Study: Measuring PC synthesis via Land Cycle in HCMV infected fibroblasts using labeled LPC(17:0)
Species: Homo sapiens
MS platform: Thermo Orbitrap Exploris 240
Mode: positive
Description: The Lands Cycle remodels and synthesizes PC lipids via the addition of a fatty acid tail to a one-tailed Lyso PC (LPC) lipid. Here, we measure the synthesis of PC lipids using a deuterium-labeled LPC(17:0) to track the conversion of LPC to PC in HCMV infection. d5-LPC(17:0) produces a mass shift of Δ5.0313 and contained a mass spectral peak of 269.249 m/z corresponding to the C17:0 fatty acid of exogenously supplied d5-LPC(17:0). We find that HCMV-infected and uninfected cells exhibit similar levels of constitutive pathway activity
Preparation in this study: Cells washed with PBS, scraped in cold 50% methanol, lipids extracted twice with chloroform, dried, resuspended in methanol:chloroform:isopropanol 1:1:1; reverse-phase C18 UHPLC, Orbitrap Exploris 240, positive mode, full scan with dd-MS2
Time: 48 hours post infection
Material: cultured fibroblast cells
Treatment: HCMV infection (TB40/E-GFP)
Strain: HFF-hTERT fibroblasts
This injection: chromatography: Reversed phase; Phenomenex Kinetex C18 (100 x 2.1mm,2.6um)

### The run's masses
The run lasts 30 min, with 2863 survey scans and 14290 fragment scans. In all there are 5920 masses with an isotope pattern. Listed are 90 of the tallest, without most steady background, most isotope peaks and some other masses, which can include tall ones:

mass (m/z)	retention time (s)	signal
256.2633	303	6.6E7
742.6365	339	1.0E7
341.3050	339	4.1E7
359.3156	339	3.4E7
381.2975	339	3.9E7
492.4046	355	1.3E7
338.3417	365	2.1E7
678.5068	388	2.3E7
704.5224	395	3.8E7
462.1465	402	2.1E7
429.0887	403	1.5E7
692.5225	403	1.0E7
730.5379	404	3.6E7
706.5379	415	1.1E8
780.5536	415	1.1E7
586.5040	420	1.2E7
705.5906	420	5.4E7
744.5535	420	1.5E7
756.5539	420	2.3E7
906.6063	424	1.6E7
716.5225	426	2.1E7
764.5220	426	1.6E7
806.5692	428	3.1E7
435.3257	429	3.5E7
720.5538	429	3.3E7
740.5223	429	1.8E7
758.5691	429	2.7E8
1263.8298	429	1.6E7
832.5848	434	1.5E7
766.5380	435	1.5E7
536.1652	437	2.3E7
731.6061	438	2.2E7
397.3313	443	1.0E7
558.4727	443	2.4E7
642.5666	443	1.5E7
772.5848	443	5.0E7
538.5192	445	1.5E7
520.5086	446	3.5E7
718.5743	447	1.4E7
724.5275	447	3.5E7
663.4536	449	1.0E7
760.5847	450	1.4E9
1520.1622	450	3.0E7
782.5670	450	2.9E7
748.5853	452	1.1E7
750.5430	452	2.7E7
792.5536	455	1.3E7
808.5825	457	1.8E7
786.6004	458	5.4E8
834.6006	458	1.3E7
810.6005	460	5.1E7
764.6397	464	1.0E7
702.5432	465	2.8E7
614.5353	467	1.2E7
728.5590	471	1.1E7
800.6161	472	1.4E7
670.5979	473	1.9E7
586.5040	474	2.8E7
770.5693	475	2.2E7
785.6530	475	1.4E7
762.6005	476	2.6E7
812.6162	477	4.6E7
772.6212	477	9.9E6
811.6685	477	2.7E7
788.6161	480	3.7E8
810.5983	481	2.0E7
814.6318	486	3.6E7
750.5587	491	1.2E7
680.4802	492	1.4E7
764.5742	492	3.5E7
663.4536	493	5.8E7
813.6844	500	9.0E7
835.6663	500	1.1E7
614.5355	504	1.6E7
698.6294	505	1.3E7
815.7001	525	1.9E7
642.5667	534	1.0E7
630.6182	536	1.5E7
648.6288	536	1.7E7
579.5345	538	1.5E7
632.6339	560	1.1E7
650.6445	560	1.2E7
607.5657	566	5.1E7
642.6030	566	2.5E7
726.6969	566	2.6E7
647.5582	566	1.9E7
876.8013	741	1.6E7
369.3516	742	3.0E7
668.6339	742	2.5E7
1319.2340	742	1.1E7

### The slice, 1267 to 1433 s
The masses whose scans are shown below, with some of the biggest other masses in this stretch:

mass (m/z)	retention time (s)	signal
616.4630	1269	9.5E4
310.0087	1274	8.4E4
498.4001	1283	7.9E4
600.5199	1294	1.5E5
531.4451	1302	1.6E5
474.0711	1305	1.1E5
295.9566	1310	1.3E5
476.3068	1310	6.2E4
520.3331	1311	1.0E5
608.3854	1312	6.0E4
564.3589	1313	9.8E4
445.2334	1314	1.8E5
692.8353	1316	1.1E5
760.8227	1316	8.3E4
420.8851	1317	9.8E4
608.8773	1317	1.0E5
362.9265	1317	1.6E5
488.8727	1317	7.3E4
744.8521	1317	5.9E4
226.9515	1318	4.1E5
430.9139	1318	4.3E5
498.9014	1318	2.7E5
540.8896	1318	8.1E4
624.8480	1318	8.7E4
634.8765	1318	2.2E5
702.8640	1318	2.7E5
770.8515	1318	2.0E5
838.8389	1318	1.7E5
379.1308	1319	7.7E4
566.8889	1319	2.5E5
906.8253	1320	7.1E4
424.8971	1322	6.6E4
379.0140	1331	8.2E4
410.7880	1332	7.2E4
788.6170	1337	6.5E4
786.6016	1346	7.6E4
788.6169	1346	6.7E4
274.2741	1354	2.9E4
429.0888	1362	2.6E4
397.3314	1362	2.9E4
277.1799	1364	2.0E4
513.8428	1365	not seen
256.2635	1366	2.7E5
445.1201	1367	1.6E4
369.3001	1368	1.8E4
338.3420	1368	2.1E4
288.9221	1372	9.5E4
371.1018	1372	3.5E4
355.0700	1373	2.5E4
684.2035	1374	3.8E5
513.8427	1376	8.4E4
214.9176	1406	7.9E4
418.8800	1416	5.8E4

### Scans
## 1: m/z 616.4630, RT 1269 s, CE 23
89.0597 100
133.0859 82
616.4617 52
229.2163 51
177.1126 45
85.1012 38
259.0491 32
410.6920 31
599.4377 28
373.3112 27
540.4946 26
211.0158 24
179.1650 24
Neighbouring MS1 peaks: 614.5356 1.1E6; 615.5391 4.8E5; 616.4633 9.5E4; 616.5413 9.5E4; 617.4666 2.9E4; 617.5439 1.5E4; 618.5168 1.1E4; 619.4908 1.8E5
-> Fragment formulas: 599.4377 C30H63O11+, 229.2163 C14H29O2+, 177.1126 C8H17O4+, 133.0859 C6H13O3+, 89.0597 C4H9O2+, 85.1012 C6H13+. C30H66NO11+; most likely C30H62O11 as [M+NH4]+. No structure assigned. Class: Organooxygen compounds.
Candidates for C30H62O11 [M+NH4]+, with the chance of each: CCCCCCCCCCOCCOCCOCCOCCOCCOCCOCCOCCOCCOCCO: 0.51; something else: 0.49

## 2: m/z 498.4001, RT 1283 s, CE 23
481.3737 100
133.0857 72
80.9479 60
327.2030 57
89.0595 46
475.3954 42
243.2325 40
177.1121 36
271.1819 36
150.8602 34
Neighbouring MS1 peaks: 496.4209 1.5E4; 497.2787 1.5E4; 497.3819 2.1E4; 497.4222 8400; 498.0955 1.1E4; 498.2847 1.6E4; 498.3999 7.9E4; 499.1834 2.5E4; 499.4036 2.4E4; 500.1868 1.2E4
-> Fragments: 481.3737 C25H53O8+, 243.2325 C15H31O2+, 133.0857 C6H13O3+, 89.0595 C4H9O2+. C25H56NO8+; most likely C25H52O8 as [M+NH4]+. No structure assigned.
Candidates for C25H52O8 [M+NH4]+, with the chance of each: CCCCCCCCCCCOCCOCCOCCOCCOCCOCCOCCO: 0.51; something else: 0.49

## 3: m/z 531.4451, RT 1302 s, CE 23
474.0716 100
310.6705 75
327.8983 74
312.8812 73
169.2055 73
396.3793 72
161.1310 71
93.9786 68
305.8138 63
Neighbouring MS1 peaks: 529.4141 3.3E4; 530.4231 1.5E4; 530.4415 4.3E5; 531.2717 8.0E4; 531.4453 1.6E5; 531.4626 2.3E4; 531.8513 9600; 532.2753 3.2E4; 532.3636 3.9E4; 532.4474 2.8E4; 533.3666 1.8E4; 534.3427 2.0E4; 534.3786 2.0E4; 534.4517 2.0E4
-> Tentative composition C30H60NO6+. What was isolated is the M+1 isotope of that ion.

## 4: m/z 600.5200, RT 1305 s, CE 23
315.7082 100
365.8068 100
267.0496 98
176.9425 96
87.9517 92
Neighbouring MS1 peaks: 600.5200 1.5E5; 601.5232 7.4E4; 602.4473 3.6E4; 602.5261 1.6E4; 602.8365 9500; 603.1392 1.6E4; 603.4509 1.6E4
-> Likely inorganic or metal-containing ion.

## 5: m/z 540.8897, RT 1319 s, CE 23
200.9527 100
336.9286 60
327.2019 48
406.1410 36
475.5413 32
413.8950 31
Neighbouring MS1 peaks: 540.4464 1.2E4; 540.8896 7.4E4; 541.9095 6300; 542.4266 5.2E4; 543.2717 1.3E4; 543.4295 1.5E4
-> Likely inorganic or metal-containing ion.

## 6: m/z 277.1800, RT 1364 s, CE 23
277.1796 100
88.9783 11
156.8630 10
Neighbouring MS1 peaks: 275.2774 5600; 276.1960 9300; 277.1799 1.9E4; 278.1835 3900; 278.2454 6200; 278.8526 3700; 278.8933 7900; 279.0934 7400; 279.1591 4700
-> Tentative composition C17H25O3+. A better scan would help confirm this.

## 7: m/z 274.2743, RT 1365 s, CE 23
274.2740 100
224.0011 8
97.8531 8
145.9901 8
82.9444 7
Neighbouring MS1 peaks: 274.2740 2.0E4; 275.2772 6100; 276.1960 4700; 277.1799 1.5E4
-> Tentative composition C16H36NO2+.

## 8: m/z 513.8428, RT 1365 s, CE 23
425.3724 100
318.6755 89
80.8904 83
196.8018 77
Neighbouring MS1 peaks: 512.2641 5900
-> Likely inorganic or metal-containing ion.

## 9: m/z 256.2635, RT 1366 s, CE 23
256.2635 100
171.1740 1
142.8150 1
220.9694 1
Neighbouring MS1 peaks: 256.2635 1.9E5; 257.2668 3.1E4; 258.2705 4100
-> Tentative composition C16H34NO+.

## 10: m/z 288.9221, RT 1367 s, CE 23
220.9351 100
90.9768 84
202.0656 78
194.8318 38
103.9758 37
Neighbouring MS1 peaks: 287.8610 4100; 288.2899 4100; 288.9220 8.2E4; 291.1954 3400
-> Likely inorganic or metal-containing ion.

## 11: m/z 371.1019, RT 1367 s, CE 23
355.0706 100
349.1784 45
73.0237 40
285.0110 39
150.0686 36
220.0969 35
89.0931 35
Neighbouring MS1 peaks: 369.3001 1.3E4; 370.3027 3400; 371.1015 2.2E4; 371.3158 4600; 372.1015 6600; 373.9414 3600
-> Likely siloxane background ion. A better scan would help confirm this.

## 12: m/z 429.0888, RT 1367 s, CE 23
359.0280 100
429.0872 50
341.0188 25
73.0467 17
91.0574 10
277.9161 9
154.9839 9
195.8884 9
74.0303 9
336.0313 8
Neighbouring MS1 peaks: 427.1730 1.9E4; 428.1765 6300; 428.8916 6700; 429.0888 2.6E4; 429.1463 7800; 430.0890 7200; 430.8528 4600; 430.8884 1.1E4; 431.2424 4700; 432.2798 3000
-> Likely siloxane background ion.

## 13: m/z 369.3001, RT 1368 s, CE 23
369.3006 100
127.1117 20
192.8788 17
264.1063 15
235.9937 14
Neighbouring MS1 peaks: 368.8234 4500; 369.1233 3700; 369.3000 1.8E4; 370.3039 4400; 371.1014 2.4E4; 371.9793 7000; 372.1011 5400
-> Tentative composition C22H41O4+.

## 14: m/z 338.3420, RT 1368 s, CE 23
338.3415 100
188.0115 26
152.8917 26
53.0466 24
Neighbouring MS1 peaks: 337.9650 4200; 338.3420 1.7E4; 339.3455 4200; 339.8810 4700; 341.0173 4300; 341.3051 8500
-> Tentative composition C22H44NO+. A better scan would help confirm this.

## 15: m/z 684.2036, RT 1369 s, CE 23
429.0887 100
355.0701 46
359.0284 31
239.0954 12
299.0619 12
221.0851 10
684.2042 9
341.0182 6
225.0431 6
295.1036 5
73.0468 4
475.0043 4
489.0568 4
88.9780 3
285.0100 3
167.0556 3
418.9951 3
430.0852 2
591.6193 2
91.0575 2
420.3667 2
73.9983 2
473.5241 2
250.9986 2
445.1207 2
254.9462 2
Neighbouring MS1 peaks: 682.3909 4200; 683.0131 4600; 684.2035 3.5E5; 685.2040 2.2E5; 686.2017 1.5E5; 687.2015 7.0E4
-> Likely siloxane background ion.

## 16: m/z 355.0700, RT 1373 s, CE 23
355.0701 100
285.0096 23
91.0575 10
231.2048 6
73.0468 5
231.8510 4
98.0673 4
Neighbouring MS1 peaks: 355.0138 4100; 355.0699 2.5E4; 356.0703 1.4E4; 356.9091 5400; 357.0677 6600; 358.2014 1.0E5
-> Likely siloxane background ion.

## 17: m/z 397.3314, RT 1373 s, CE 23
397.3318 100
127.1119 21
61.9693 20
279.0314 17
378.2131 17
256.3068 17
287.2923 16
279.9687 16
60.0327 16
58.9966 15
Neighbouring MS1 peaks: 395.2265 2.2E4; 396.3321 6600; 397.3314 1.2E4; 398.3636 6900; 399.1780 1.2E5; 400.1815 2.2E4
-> Tentative composition C24H45O4+.

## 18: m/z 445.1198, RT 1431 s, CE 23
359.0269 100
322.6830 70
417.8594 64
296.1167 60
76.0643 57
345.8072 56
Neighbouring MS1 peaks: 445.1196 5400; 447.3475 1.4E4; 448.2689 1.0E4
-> Likely siloxane background ion. A better scan would help confirm this.

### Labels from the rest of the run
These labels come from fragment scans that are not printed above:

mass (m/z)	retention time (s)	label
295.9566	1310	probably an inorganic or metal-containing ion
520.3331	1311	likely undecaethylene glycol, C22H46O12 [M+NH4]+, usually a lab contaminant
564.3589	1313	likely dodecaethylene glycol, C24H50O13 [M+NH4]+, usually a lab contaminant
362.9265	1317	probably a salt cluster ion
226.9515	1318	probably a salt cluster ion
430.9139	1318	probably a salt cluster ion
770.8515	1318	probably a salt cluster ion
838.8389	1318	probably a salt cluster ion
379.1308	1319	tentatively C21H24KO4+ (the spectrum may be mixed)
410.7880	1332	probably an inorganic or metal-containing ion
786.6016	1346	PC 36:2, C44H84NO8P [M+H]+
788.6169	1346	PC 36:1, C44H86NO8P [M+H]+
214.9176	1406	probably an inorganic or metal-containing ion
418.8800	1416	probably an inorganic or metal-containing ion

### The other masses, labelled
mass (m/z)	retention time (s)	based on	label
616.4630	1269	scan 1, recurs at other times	probably C30H62O11 [M+NH4]+ (perhaps background, or a peak's tail)
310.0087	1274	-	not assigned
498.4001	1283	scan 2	probably C25H52O8 [M+NH4]+
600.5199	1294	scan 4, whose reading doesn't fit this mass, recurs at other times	not assigned (perhaps background, or a peak's tail)
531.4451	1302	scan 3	perhaps an isotope peak of C30H60NO6+
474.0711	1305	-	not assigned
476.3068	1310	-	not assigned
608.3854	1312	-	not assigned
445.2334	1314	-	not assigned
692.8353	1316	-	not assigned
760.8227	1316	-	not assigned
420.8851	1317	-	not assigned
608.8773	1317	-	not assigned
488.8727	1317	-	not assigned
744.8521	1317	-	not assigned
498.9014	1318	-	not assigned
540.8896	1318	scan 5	probably an inorganic or metal-containing ion
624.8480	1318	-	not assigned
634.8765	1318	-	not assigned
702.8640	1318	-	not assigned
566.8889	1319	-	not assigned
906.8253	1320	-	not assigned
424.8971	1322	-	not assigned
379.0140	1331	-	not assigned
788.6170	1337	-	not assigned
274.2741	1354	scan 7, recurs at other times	tentatively C16H36NO2+ (perhaps background, or a peak's tail)
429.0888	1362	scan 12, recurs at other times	probably a siloxane background ion (perhaps background, or a peak's tail)
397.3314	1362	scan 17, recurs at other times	tentatively C24H45O4+ (perhaps background, or a peak's tail)
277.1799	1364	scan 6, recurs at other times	tentatively C17H25O3+ (perhaps background, or a peak's tail)
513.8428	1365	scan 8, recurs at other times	probably an inorganic or metal-containing ion (not in the survey scan, so doubtful) (perhaps background, or a peak's tail)
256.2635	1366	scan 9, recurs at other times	tentatively C16H34NO+ (perhaps background, or a peak's tail)
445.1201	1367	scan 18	probably a siloxane background ion
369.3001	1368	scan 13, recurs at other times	tentatively C22H41O4+ (perhaps background, or a peak's tail)
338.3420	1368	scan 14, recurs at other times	tentatively C22H44NO+ (perhaps background, or a peak's tail)
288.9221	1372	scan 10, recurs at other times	probably an inorganic or metal-containing ion (perhaps background, or a peak's tail)
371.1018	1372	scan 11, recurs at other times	probably a siloxane background ion (perhaps background, or a peak's tail)
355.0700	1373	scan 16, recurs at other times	probably a siloxane background ion (perhaps background, or a peak's tail)
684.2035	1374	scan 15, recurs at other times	probably a siloxane background ion (perhaps background, or a peak's tail)
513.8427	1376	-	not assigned